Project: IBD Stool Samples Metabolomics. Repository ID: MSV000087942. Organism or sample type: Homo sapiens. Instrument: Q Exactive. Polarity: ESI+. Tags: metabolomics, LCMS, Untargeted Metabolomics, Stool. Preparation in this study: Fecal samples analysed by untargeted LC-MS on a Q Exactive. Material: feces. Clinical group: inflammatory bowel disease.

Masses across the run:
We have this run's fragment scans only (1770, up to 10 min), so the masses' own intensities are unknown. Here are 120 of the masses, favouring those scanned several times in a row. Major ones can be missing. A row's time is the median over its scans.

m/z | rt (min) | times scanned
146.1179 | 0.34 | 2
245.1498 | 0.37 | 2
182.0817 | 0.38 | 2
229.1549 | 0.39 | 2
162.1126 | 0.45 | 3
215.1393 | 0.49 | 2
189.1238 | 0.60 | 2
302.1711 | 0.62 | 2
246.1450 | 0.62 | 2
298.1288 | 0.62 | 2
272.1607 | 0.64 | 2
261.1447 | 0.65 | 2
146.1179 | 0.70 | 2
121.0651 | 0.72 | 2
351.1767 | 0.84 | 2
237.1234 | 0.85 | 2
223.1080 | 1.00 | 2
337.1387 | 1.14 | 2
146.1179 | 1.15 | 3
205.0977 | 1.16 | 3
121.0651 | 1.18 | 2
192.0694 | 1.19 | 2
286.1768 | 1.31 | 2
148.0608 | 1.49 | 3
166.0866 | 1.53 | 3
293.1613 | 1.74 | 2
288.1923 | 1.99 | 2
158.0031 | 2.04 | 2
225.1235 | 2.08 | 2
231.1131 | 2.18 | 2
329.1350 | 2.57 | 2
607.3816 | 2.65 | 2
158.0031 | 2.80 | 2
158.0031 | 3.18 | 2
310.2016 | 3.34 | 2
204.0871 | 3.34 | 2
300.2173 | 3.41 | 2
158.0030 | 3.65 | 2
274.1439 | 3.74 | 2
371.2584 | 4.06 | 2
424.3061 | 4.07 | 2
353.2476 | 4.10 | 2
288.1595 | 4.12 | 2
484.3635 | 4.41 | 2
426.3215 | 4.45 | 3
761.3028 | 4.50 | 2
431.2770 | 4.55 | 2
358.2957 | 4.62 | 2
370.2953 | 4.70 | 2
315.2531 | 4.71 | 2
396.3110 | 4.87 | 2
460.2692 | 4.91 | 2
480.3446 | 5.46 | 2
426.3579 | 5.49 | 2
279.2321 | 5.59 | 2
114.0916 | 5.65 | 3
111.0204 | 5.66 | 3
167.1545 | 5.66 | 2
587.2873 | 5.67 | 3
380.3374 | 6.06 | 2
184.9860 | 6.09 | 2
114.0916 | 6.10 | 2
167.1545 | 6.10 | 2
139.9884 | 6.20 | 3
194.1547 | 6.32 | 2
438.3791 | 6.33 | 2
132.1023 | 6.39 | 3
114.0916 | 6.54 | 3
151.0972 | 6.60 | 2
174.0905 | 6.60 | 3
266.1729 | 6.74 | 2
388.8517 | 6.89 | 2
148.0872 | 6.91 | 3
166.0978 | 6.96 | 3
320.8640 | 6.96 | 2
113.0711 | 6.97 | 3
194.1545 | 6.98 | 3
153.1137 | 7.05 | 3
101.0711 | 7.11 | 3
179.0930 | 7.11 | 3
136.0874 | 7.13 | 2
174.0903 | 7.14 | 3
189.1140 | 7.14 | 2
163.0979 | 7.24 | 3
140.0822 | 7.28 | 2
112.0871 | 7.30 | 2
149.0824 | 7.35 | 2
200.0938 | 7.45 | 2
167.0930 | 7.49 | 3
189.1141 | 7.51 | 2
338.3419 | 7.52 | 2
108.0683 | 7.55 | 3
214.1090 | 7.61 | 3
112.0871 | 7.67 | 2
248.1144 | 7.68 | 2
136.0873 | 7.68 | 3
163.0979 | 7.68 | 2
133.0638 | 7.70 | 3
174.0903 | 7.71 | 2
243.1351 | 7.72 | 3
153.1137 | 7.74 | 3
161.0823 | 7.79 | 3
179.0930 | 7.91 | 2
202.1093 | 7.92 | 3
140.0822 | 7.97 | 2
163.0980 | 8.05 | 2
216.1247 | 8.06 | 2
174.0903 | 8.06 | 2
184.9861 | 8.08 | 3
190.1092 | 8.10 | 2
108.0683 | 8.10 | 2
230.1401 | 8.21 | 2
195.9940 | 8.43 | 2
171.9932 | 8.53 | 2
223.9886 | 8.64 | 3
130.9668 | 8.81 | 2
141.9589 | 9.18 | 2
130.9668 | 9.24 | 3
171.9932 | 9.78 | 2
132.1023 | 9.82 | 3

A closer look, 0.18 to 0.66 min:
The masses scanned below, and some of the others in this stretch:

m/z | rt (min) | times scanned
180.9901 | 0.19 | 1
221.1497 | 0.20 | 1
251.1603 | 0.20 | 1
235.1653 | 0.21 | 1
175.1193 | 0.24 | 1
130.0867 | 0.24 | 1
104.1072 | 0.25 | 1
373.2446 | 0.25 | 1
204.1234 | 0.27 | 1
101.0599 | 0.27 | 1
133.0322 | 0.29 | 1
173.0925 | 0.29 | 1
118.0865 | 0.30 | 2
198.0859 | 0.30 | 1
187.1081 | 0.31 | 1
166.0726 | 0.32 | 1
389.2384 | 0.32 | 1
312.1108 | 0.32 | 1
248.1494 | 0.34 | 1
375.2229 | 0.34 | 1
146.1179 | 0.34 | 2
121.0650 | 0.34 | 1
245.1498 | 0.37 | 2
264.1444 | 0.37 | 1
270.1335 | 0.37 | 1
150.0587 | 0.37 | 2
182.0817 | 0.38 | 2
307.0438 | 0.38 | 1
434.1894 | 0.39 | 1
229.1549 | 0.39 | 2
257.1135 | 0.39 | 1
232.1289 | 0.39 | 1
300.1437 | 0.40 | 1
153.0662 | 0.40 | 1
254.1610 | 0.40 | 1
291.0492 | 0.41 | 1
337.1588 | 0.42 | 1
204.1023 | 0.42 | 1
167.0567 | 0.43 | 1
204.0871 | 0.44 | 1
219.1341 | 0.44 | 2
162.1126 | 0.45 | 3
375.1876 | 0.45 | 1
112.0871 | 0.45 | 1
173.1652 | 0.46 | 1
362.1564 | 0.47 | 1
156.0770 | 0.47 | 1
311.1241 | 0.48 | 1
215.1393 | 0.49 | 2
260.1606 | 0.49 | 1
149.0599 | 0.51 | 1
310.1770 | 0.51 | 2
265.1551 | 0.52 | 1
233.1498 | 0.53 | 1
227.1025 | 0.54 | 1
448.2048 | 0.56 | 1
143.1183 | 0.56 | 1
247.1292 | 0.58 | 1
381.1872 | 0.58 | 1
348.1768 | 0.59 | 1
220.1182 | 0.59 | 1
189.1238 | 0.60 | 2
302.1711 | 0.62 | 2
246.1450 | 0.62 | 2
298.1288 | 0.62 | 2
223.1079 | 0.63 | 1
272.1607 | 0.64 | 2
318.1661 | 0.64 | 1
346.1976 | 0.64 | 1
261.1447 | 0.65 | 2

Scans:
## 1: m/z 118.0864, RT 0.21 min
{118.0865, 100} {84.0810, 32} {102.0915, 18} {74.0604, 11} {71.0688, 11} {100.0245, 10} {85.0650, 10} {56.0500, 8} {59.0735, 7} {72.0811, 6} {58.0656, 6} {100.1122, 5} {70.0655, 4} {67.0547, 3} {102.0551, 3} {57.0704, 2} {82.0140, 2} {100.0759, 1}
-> Ion formula C5H12NO2+; adduct and structure open.

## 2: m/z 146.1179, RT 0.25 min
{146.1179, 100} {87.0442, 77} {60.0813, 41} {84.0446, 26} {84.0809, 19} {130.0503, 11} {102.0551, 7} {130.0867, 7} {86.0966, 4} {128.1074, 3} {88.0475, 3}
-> Ion formula C7H16NO2+; adduct and structure open.
Peaks: 146.1179 C7H16NO2+ precursor; 130.0867 C6H12NO2+ loss of CH4; 128.1074 C7H14NO+ loss of H2O; 102.0551 C4H8NO2+ loss of C3H8; 87.0442 C4H7O2+ loss of C3H9N; 86.0966 C5H12N+ loss of C2H4O2; 84.0809 C5H10N+ loss of C2H6O2; 84.0446 C4H6NO+; 60.0813 C3H10N+ loss of C4H6O2

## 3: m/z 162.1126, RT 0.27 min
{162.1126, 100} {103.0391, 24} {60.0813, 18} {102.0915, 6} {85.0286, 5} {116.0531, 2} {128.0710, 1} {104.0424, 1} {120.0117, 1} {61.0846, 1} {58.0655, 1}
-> Ion formula C7H16NO3+; adduct and structure open.
Peaks: 162.1126 C7H16NO3+ precursor; 128.0710 C6H10NO2+; 103.0391 C4H7O3+ loss of C3H9N; 102.0915 C5H12NO+ loss of C2H4O2; 85.0286 C4H5O2+; 60.0813 C3H10N+

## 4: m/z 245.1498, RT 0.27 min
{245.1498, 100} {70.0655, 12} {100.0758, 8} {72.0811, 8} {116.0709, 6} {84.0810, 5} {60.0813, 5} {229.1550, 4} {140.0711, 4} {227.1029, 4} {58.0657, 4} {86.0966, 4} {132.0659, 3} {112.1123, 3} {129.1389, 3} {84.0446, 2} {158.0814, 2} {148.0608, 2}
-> Ion formula C11H21N2O4+; adduct and structure open. Class: Carboxylic acids and derivatives.
Peaks: 245.1498 C11H21N2O4+ precursor; 158.0814 C7H12NO3+ loss of C4H9NO; 148.0608 C5H10NO4+ loss of C6H11N; 140.0711 C7H10NO2+; 132.0659 C5H10NO3+; 129.1389 C7H17N2+; 116.0709 C5H10NO2+; 112.1123 C7H14N+; 100.0758 C5H10NO+; 86.0966 C5H12N+; 84.0810 C5H10N+; 84.0446 C4H6NO+; 72.0811 C4H10N+; 70.0655 C4H8N+; 60.0813 C3H10N+; 58.0657 C3H8N+

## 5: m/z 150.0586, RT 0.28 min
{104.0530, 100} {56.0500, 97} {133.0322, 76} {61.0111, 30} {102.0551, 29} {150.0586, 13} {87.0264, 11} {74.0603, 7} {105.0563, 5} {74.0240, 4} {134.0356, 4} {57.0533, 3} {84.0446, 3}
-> Putatively Methionine (C5H11NO2S, [M+H]+): CSCCC(N)C(=O)O. Belongs to Organic acids and derivatives > Carboxylic acids and derivatives.
Peaks: 150.0586 C5H12NO2S+ precursor; 133.0322 C5H9O2S+ loss of NH3; 104.0530 C4H10NS+ loss of CH2O2; 102.0551 C4H8NO2+ loss of CH4S; 87.0264 C4H7S+ loss of CH5NO2; 84.0446 C4H6NO+; 74.0603 C3H8NO+ loss of C2H4OS; 74.0240 C2H4NO2+ loss of C3H8S; 61.0111 C2H5S+ loss of C3H7NO2; 56.0500 C3H6N+ loss of C2H6O2S

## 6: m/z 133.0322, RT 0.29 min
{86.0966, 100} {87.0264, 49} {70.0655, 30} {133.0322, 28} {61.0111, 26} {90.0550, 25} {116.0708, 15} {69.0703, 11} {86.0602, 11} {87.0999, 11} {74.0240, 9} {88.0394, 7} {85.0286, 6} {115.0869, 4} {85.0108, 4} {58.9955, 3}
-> Neutral losses: CH2O2 to 87.0264. Small ions: 85.0286 C4H5O2+, 69.0703 C5H9+.

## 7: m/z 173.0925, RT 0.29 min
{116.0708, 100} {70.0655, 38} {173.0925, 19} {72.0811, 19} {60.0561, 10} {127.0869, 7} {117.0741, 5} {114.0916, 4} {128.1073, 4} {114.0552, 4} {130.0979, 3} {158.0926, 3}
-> Likely Glycyl-L-proline, NCC(=O)N1CCCC1C(=O)O or a close isomer (C7H12N2O3, [M+H]+). Class: Carboxylic acids and derivatives.
Peaks: 173.0925 C7H13N2O3+ precursor; 127.0869 C6H11N2O+ loss of CH2O2; 116.0708 C5H10NO2+ loss of C2H3NO; 114.0916 C6H12NO+ loss of CHNO2; 72.0811 C4H10N+; 70.0655 C4H8N+

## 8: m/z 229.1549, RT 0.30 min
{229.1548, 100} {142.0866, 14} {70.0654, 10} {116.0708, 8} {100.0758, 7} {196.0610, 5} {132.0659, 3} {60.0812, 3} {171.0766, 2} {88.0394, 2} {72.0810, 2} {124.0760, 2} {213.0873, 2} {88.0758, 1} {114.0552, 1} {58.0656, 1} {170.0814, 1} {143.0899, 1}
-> Tentatively Tmap, CC(C(=O)N1CCCC1C(=O)[O-])[N+](C)(C)C (C11H21N2O3, [M]+). Class: Carboxylic acids and derivatives.
Peaks: 229.1548 C11H21N2O3+ precursor; 171.0766 C7H11N2O3+ loss of C4H10; 170.0814 C8H12NO3+ loss of C3H9N; 142.0866 C7H12NO2+ loss of C4H9NO; 132.0659 C5H10NO3+ loss of C6H11N; 124.0760 C7H10NO+; 116.0708 C5H10NO2+; 114.0552 C5H8NO2+; 100.0758 C5H10NO+; 88.0758 C4H10NO+; 88.0394 C3H6NO2+; 72.0810 C4H10N+; 70.0654 C4H8N+; 60.0812 C3H10N+; 58.0656 C3H8N+
Ranked candidates for C11H20N2O3 [M]+: Tmap, CC(C(=O)N1CCCC1C(=O)[O-])[N+](C)(C)C: 0.66; none of these: 0.34

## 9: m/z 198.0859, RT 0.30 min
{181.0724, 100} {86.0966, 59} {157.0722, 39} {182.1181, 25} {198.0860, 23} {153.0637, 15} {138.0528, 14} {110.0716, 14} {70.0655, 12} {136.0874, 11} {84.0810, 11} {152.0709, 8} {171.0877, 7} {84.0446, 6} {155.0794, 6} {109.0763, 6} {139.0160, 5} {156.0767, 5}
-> Tentative composition C6H13N3NaO3+. This scan alone may not settle the call.
Peaks: 198.0860 C6H13N3NaO3+ precursor; 156.0767 C6H10N3O2+; 155.0794 C5H12N2NaO2+ loss of HNCO; 153.0637 C5H10N2NaO2+ loss of CH3NO; 138.0528 C5H9NNaO2+ loss of CH4N2O; 110.0716 C5H8N3+; 109.0763 C6H9N2+; 86.0966 C5H12N+; 84.0810 C5H10N+; 84.0446 C4H6NO+; 70.0655 C4H8N+

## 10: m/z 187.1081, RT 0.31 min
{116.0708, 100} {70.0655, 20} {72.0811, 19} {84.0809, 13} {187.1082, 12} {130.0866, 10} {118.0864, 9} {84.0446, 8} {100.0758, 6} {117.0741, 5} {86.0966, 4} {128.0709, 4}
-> Likely Alanyl-proline, CC(N)C(=O)N1CCCC1C(=O)O or a close isomer (C8H14N2O3, [M+H]+). Class: Carboxylic acids and derivatives.
Peaks: 187.1082 C8H15N2O3+ precursor; 130.0866 C6H12NO2+ loss of C2H3NO; 128.0709 C6H10NO2+ loss of C2H5NO; 118.0864 C5H12NO2+ loss of C3H3NO; 116.0708 C5H10NO2+ loss of C3H5NO; 100.0758 C5H10NO+ loss of C3H5NO2; 86.0966 C5H12N+; 84.0809 C5H10N+; 84.0446 C4H6NO+; 72.0811 C4H10N+; 70.0655 C4H8N+

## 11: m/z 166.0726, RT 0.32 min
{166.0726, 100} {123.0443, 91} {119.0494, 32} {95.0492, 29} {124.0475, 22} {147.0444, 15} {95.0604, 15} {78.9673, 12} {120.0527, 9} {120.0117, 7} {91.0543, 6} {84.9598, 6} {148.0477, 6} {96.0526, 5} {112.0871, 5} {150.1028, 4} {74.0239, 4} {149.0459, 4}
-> Tentative composition C6H8N5O+. Much of the strong signal is not assigned to this ion.

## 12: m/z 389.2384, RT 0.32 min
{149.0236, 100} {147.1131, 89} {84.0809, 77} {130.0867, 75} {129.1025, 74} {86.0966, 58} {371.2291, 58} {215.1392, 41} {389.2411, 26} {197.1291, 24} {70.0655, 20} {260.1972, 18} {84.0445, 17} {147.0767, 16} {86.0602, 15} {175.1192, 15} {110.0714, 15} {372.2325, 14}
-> Tentatively glutamylleucyllysine, CC(C)CC(NC(=O)C(N)CCC(=O)O)C(=O)NC(CCCCN)C(=O)O or a related isomer (C17H32N4O6, [M+H]+). Class: Polypeptides.
Peaks: 389.2411 C17H33N4O6+ precursor; 371.2291 C17H31N4O5+ loss of H2O; 260.1972 C12H26N3O3+; 215.1392 C10H19N2O3+; 197.1291 C10H17N2O2+; 175.1192 C6H15N4O2+; 149.0236 C8H5O3+; 147.1131 C6H15N2O2+; 147.0767 C5H11N2O3+; 130.0867 C6H12NO2+; 129.1025 C6H13N2O+; 110.0714 C5H8N3+; 86.0966 C5H12N+; 86.0602 C4H8NO+; 84.0809 C5H10N+; 84.0445 C4H6NO+; 70.0655 C4H8N+
Ranked candidates for C17H32N4O6 [M+H]+: glutamylleucyllysine, CC(C)CC(NC(=O)C(N)CCC(=O)O)C(=O)NC(CCCCN)C(=O)O: 0.21; leucylglutamyllysine, CC(C)CC(N)C(=O)NC(CCC(=O)O)C(=O)NC(CCCCN)C(=O)O: 0.09; glutamylisoleucyllysine, CCC(C)C(NC(=O)C(N)CCC(=O)O)C(=O)NC(CCCCN)C(=O)O: 0.06; IEK, CCC(C)C(N)C(=O)NC(CCC(=O)O)C(=O)NC(CCCCN)C(=O)O: 0.04; none of these: 0.60

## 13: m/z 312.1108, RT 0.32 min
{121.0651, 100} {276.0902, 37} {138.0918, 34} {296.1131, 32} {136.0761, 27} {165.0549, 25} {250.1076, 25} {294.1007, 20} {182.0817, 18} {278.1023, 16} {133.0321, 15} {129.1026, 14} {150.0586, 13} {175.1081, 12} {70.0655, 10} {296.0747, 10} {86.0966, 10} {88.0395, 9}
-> Tentative formulas, best first: C14H19ClN3O3+, score 0.23; C13H19N3O4P+, score 0.14; C11H22NO7S+, score 0.12. Neutral losses: H2O to 294.1007, 2 H2O to 276.0902, C6H10O5 to 150.0586. Small ions: 138.0918 C8H12NO+, 136.0761 C8H10NO+, 129.1026 C6H13N2O+, 121.0651 C8H9O+, 88.0395 C3H6NO2+, 86.0966 C5H12N+, 70.0655 C4H8N+. Commonly read as 136.0761 (tyrosine immonium), though other structures fit.

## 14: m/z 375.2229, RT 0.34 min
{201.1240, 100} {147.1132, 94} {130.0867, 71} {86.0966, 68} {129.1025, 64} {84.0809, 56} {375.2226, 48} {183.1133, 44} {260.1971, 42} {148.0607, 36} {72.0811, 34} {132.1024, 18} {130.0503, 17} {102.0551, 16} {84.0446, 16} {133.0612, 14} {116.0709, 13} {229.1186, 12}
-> Ion C16H31N4O6+, likely [M+H]+ of C16H30N4O6; structure open. Class: Polypeptides.
Peaks: 375.2226 C16H31N4O6+ precursor; 260.1971 C12H26N3O3+; 229.1186 C10H17N2O4+; 201.1240 C9H17N2O3+; 183.1133 C9H15N2O2+; 148.0607 C5H10NO4+; 147.1132 C6H15N2O2+; 133.0612 C4H9N2O3+; 132.1024 C6H14NO2+; 130.0867 C6H12NO2+; 130.0503 C5H8NO3+; 129.1025 C6H13N2O+; 116.0709 C5H10NO2+; 102.0551 C4H8NO2+; 86.0966 C5H12N+; 84.0809 C5H10N+; 84.0446 C4H6NO+; 72.0811 C4H10N+
Ranked candidates for C16H30N4O6 [M+H]+: aspartylleucyllysine, CC(C)CC(NC(=O)C(N)CC(=O)O)C(=O)NC(CCCCN)C(=O)O: 0.27; aspartylisoleucyllysine, CCC(C)C(NC(=O)C(N)CC(=O)O)C(=O)NC(CCCCN)C(=O)O: 0.06; leucylaspartyllysine, CC(C)CC(N)C(=O)NC(CC(=O)O)C(=O)NC(CCCCN)C(=O)O: 0.04; none of these: 0.63

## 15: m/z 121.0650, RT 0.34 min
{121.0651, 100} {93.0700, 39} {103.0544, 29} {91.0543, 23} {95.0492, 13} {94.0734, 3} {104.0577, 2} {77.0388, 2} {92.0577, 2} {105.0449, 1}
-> Ion formula C8H9O+; adduct and structure open.
Peaks: 121.0651 C8H9O+ precursor; 103.0544 C8H7+ loss of H2O; 95.0492 C6H7O+ loss of C2H2; 93.0700 C7H9+ loss of CO; 91.0543 C7H7+ loss of CH2O; 77.0388 C6H5+ loss of C2H4O

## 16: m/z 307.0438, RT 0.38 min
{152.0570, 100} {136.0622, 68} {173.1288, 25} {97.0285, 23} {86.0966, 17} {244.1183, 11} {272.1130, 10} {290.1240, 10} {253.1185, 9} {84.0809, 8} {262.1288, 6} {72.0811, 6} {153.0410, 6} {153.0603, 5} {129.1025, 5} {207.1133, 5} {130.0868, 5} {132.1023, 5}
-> Tentative composition C10H12KN4O5+. This ion alone may not settle the call.

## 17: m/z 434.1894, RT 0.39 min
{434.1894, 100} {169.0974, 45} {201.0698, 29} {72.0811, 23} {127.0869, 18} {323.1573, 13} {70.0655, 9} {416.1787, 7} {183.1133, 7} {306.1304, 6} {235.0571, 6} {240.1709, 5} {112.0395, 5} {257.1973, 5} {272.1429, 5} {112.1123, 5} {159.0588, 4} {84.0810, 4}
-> Ion C17H32N5O4S2+, likely [M+H]+ of C17H31N5O4S2; structure open. Class: Carboxylic acids and derivatives.
Peaks: 434.1894 C17H32N5O4S2+ precursor; 416.1787 C17H30N5O3S2+ loss of H2O; 323.1573 C12H27N4O2S2+; 306.1304 C12H24N3O2S2+; 272.1429 C12H22N3O2S+; 257.1973 C12H25N4O2+; 240.1709 C12H22N3O2+; 183.1133 C9H15N2O2+; 169.0974 C8H13N2O2+; 159.0588 C6H11N2OS+; 127.0869 C6H11N2O+; 112.1123 C7H14N+; 112.0395 C5H6NO2+; 84.0810 C5H10N+; 72.0811 C4H10N+; 70.0655 C4H8N+

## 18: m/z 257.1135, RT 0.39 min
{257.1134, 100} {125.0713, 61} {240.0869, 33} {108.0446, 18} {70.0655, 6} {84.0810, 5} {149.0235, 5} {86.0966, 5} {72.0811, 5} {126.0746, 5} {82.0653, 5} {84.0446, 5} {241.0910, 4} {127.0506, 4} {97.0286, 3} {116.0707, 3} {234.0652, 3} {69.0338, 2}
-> Tentatively 1-(beta-Ribofuranosyl)-1,4-dihydronicotinamide, NC(=O)C1=CN(C2OC(CO)C(O)C2O)C=CC1 (C11H16N2O5, [M+H]+).
Peaks: 257.1134 C11H17N2O5+ precursor; 240.0869 C11H14NO5+ loss of NH3; 149.0235 C8H5O3+; 127.0506 C5H7N2O2+; 125.0713 C6H9N2O+; 116.0707 C5H10NO2+; 108.0446 C6H6NO+; 97.0286 C5H5O2+; 86.0966 C5H12N+; 84.0810 C5H10N+; 84.0446 C4H6NO+; 82.0653 C5H8N+; 72.0811 C4H10N+; 70.0655 C4H8N+
Ranked candidates for C11H16N2O5 [M+H]+: 1-(beta-Ribofuranosyl)-1,4-dihydronicotinamide, NC(=O)C1=CN(C2OC(CO)C(O)C2O)C=CC1: 0.55; NC(=O)C1=CN(C2(O)COC(CO)C2O)C=CC1: 0.03; none of these: 0.42

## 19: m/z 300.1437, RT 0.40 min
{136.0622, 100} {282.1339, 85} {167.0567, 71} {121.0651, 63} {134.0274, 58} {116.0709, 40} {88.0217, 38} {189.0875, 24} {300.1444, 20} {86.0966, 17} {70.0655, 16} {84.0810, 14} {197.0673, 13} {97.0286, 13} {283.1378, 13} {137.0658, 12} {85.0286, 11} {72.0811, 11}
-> Tentative composition C14H22NO6+.

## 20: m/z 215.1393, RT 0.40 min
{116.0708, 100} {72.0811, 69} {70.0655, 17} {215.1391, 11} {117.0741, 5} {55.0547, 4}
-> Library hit: Valylproline; C10H18N2O3; [M+H]+; CC(C)C(N)C(=O)N1CCCC1C(=O)O. (Organic acids and derivatives > Carboxylic acids and derivatives).
Peaks: 215.1391 C10H19N2O3+ precursor; 116.0708 C5H10NO2+ (*N1CCCC1C(=O)O); 72.0811 C4H10N+ valine immonium; 70.0655 C4H8N+ pyrrolinium (proline/pyrrolidine immonium); 55.0547 C4H7+

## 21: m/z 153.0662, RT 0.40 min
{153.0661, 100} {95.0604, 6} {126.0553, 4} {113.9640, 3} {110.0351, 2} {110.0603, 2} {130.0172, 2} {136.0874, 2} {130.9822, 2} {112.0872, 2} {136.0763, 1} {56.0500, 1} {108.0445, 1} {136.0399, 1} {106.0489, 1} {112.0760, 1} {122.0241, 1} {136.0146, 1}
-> [M+H]+ of C7H8N2O2, probably N1-Methyl-2-pyridone-5-carboxamide, Cn1cc(C(N)=O)ccc1=O.

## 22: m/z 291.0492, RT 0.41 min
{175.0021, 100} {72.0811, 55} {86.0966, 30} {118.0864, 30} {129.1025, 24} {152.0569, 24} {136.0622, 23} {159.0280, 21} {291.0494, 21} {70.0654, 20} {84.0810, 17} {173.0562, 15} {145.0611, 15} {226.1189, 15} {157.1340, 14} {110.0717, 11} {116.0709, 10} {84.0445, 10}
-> Tentatively Deoxyinosine, O=c1[nH]cnc2c1ncn2C1CC(O)C(CO)O1 or a related isomer (C10H12N4O4, [M+K]+). This scan alone may not settle the call.
Peaks: 291.0494 C10H12KN4O4+ precursor; 173.0562 C6H9N2O4+; 145.0611 C5H9N2O3+; 116.0709 C5H10NO2+; 110.0717 C5H8N3+; 84.0810 C5H10N+; 84.0445 C4H6NO+; 72.0811 C4H10N+; 70.0654 C4H8N+
Ranked candidates for C10H12N4O4 [M+K]+: Deoxyinosine, O=c1[nH]cnc2c1ncn2C1CC(O)C(CO)O1: 0.32; none of these: 0.68

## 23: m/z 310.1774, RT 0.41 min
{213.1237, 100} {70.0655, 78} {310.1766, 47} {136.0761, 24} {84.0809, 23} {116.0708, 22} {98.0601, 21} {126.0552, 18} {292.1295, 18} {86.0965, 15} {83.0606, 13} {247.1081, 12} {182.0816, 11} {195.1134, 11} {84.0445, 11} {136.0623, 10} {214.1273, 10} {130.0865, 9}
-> Tentatively Pro-Pro-Pro, O=C(O)C1CCCN1C(=O)C1CCCN1C(=O)C1CCCN1 or a related isomer (C15H23N3O4, [M+H]+). Class: Polypeptides.
Peaks: 310.1766 C15H24N3O4+ precursor; 247.1081 C13H15N2O3+; 213.1237 C10H17N2O3+ loss of C5H7NO; 195.1134 C10H15N2O2+; 182.0816 C9H12NO3+; 136.0761 C8H10NO+; 130.0865 C6H12NO2+; 126.0552 C6H8NO2+; 116.0708 C5H10NO2+; 98.0601 C5H8NO+; 86.0965 C5H12N+; 84.0809 C5H10N+; 84.0445 C4H6NO+; 83.0606 C4H7N2+; 70.0655 C4H8N+

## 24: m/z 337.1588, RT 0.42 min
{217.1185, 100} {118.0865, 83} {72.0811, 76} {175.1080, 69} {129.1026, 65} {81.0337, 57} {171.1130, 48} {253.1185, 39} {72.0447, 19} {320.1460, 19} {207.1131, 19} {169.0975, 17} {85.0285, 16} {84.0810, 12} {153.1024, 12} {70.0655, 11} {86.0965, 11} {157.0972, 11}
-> Small ions: 171.1130 C8H15N2O2+, 169.0975 C8H13N2O2+, 157.0972 C7H13N2O2+, 153.1024 C8H13N2O+, 129.1026 C6H13N2O+, 118.0865 C5H12NO2+, 86.0965 C5H12N+, 85.0285 C4H5O2+, 84.0810 C5H10N+, 81.0337 C5H5O+, 72.0811 C4H10N+, 72.0447 C3H6NO+, 70.0655 C4H8N+.

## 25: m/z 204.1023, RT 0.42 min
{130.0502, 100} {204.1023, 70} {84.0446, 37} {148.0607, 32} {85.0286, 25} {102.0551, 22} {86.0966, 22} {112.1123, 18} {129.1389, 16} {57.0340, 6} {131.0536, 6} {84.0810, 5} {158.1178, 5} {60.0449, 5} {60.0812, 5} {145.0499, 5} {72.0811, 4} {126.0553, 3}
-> Tentative composition C12H14NO2+. This scan alone may not settle the call.

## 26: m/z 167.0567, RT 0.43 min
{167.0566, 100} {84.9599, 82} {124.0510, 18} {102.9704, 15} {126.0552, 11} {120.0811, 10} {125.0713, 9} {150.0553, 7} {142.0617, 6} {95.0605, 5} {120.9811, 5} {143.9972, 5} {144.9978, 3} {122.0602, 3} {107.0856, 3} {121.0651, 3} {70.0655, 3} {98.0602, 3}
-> Ion C6H7N4O2+, likely [M+H]+ of C6H6N4O2; structure open.

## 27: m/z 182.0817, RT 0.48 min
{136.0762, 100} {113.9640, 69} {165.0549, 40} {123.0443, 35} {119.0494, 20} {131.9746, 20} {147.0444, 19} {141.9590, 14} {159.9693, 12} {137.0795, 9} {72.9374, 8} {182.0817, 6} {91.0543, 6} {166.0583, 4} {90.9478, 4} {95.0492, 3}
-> [M+H]+ of C9H11NO3, probably Tyrosine, NC(Cc1ccc(O)cc1)C(=O)O. Class: Carboxylic acids and derivatives.
Peaks: 182.0817 C9H12NO3+ precursor; 165.0549 C9H9O3+ loss of NH3; 147.0444 C9H7O2+ loss of H2O + NH3; 136.0762 C8H10NO+ tyrosine immonium; 123.0443 C7H7O2+ loss of C2H5NO; 119.0494 C8H7O+ loss of CH5NO2; 91.0543 C7H7+ benzyl/tropylium
Ranked candidates for C9H11NO3 [M+H]+: Tyrosine, NC(Cc1ccc(O)cc1)C(=O)O: 0.79; none of these: 0.21

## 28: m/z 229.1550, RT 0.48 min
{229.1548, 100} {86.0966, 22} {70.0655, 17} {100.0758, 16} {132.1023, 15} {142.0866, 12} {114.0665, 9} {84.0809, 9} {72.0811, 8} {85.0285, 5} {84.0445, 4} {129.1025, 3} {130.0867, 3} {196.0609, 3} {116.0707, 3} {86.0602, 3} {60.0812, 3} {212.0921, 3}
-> Ion C11H21N2O3+, likely [M+H]+ of C11H20N2O3; structure open. Class: Carboxylic acids and derivatives.
Peaks: 229.1548 C11H21N2O3+ precursor; 142.0866 C7H12NO2+ loss of C4H9NO; 132.1023 C6H14NO2+ loss of C5H7NO; 130.0867 C6H12NO2+ loss of C5H9NO; 129.1025 C6H13N2O+; 116.0707 C5H10NO2+; 100.0758 C5H10NO+; 86.0966 C5H12N+; 86.0602 C4H8NO+; 85.0285 C4H5O2+; 84.0809 C5H10N+; 84.0445 C4H6NO+; 72.0811 C4H10N+; 70.0655 C4H8N+; 60.0812 C3H10N+

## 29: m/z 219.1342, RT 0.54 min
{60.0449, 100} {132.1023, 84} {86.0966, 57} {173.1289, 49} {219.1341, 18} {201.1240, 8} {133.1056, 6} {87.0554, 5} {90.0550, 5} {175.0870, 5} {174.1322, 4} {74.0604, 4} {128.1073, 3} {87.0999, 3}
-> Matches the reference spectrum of Serylleucine. Formula C9H18N2O4, ion [M+H]+, structure CC(C)CC(NC(=O)C(N)CO)C(=O)O. A positional isomer or stereoisomer could give the same spectrum. Class: Organic acids and derivatives / Carboxylic acids and derivatives.
Peaks: 219.1341 C9H19N2O4+ precursor; 201.1240 C9H17N2O3+ loss of H2O; 173.1289 C8H17N2O2+ loss of CH2O2; 132.1023 C6H14NO2+ loss of C3H5NO2; 128.1073 C7H14NO+ loss of C2H5NO3; 90.0550 C3H8NO2+; 87.0554 C3H7N2O+; 86.0966 C5H12N+; 60.0449 C2H6NO+

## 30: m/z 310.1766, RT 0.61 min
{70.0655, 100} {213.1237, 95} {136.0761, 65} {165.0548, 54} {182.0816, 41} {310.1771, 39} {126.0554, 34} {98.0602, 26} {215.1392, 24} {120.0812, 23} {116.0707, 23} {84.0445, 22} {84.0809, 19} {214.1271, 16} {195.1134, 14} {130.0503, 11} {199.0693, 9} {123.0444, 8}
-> Likely Pro-Pro-Pro, O=C(O)C1CCCN1C(=O)C1CCCN1C(=O)C1CCCN1 or a close isomer (C15H23N3O4, [M+H]+). Class: Polypeptides.
Peaks: 310.1771 C15H24N3O4+ precursor; 215.1392 C10H19N2O3+ loss of C5H5NO; 213.1237 C10H17N2O3+ loss of C5H7NO; 195.1134 C10H15N2O2+; 182.0816 C9H12NO3+; 165.0548 C9H9O3+; 136.0761 C8H10NO+; 130.0503 C5H8NO3+; 126.0554 C6H8NO2+; 123.0444 C7H7O2+; 120.0812 C8H10N+; 116.0707 C5H10NO2+; 98.0602 C5H8NO+; 84.0809 C5H10N+; 84.0445 C4H6NO+; 70.0655 C4H8N+

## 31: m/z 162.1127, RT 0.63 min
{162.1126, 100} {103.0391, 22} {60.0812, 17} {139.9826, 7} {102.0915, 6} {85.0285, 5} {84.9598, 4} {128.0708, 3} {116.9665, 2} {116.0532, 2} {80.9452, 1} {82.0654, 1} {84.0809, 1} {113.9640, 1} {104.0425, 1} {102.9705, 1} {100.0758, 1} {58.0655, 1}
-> Ion formula C7H16NO3+; adduct and structure open.
Peaks: 162.1126 C7H16NO3+ precursor; 128.0708 C6H10NO2+; 103.0391 C4H7O3+ loss of C3H9N; 102.0915 C5H12NO+ loss of C2H4O2; 100.0758 C5H10NO+ loss of C2H6O2; 85.0285 C4H5O2+; 84.0809 C5H10N+ loss of C2H6O3; 82.0654 C5H8N+; 60.0812 C3H10N+; 58.0655 C3H8N+

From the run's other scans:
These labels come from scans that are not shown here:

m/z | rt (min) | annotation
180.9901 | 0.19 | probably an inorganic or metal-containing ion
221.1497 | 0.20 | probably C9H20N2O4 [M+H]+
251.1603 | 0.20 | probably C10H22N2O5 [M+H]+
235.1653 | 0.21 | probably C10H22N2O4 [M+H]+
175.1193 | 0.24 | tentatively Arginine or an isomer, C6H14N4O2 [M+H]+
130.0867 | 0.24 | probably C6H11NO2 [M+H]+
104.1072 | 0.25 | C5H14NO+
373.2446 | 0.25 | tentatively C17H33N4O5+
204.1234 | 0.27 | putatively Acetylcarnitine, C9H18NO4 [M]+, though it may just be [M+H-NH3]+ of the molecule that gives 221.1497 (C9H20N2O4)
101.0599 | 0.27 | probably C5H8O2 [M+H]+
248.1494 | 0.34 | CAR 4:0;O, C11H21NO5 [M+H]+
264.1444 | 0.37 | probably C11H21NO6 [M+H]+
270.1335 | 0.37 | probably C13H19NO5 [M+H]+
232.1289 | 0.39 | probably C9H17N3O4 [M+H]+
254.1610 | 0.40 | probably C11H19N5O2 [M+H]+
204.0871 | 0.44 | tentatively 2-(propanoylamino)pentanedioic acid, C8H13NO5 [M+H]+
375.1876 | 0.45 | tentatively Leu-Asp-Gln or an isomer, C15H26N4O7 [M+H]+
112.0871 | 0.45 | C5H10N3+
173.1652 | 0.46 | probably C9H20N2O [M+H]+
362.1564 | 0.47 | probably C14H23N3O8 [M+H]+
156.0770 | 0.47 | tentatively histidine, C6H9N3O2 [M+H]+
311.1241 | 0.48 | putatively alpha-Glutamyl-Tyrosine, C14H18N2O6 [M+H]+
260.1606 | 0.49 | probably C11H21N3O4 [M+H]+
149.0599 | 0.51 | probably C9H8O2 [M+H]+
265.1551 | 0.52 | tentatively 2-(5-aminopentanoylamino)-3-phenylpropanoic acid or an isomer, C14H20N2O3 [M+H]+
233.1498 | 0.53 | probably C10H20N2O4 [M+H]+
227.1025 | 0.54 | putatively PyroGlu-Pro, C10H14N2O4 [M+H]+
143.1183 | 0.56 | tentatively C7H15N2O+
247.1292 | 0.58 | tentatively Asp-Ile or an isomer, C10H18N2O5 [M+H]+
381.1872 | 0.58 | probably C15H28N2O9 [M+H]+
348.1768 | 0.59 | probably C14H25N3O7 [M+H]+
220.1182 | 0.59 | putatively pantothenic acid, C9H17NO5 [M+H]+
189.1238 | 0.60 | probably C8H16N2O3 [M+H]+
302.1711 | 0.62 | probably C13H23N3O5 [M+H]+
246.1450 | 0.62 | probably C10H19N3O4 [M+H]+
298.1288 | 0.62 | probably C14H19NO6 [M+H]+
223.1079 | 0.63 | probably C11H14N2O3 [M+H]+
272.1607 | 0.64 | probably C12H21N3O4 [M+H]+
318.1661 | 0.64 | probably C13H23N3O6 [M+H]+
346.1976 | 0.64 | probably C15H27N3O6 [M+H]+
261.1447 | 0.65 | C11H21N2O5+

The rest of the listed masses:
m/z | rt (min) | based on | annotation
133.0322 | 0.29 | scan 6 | unlabelled
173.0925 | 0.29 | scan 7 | likely Glycyl-L-proline or an isomer, C7H12N2O3 [M+H]+
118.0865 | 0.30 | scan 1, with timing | probably [M+NH4]+ of the molecule that gives 101.0599 (C5H8O2)
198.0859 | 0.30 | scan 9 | tentatively C6H13N3NaO3+
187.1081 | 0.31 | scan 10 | likely Alanyl-proline or an isomer, C8H14N2O3 [M+H]+
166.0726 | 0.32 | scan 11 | tentatively C6H8N5O+ (the spectrum may be mixed)
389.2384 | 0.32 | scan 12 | tentatively glutamylleucyllysine or an isomer, C17H32N4O6 [M+H]+
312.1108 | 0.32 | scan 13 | unlabelled
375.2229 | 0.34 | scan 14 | probably C16H30N4O6 [M+H]+
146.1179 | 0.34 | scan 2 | C7H16NO2+
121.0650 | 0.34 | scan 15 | C8H9O+
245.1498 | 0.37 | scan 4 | C11H21N2O4+
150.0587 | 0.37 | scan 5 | putatively Methionine, C5H11NO2S [M+H]+
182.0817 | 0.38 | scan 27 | likely Tyrosine, C9H11NO3 [M+H]+
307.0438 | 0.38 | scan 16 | tentatively C10H12KN4O5+
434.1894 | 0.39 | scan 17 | probably C17H31N5O4S2 [M+H]+
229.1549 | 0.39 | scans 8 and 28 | tentatively Tmap, C11H21N2O3 [M]+
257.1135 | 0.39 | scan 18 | tentatively 1-(beta-Ribofuranosyl)-1,4-dihydronicotinamide, C11H16N2O5 [M+H]+
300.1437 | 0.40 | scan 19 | tentatively C14H22NO6+
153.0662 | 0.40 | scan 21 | likely N1-Methyl-2-pyridone-5-carboxamide, C7H8N2O2 [M+H]+
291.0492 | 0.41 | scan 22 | tentatively Deoxyinosine or an isomer, C10H12N4O4 [M+K]+
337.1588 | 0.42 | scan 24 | unlabelled
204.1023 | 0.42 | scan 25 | tentatively C12H14NO2+
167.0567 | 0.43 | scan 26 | probably C6H6N4O2 [M+H]+
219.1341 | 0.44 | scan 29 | putatively Serylleucine or an isomer, C9H18N2O4 [M+H]+
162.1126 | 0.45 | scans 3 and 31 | C7H16NO3+
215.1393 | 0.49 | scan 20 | putatively Valylproline, C10H18N2O3 [M+H]+
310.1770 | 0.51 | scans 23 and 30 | likely Pro-Pro-Pro or an isomer, C15H23N3O4 [M+H]+
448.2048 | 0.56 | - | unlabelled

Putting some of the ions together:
- At 0.27 min, 2 masses probably come from one molecule, C5H8O2: 101.0599 [M+H]+ and 118.0865 [M+NH4]+.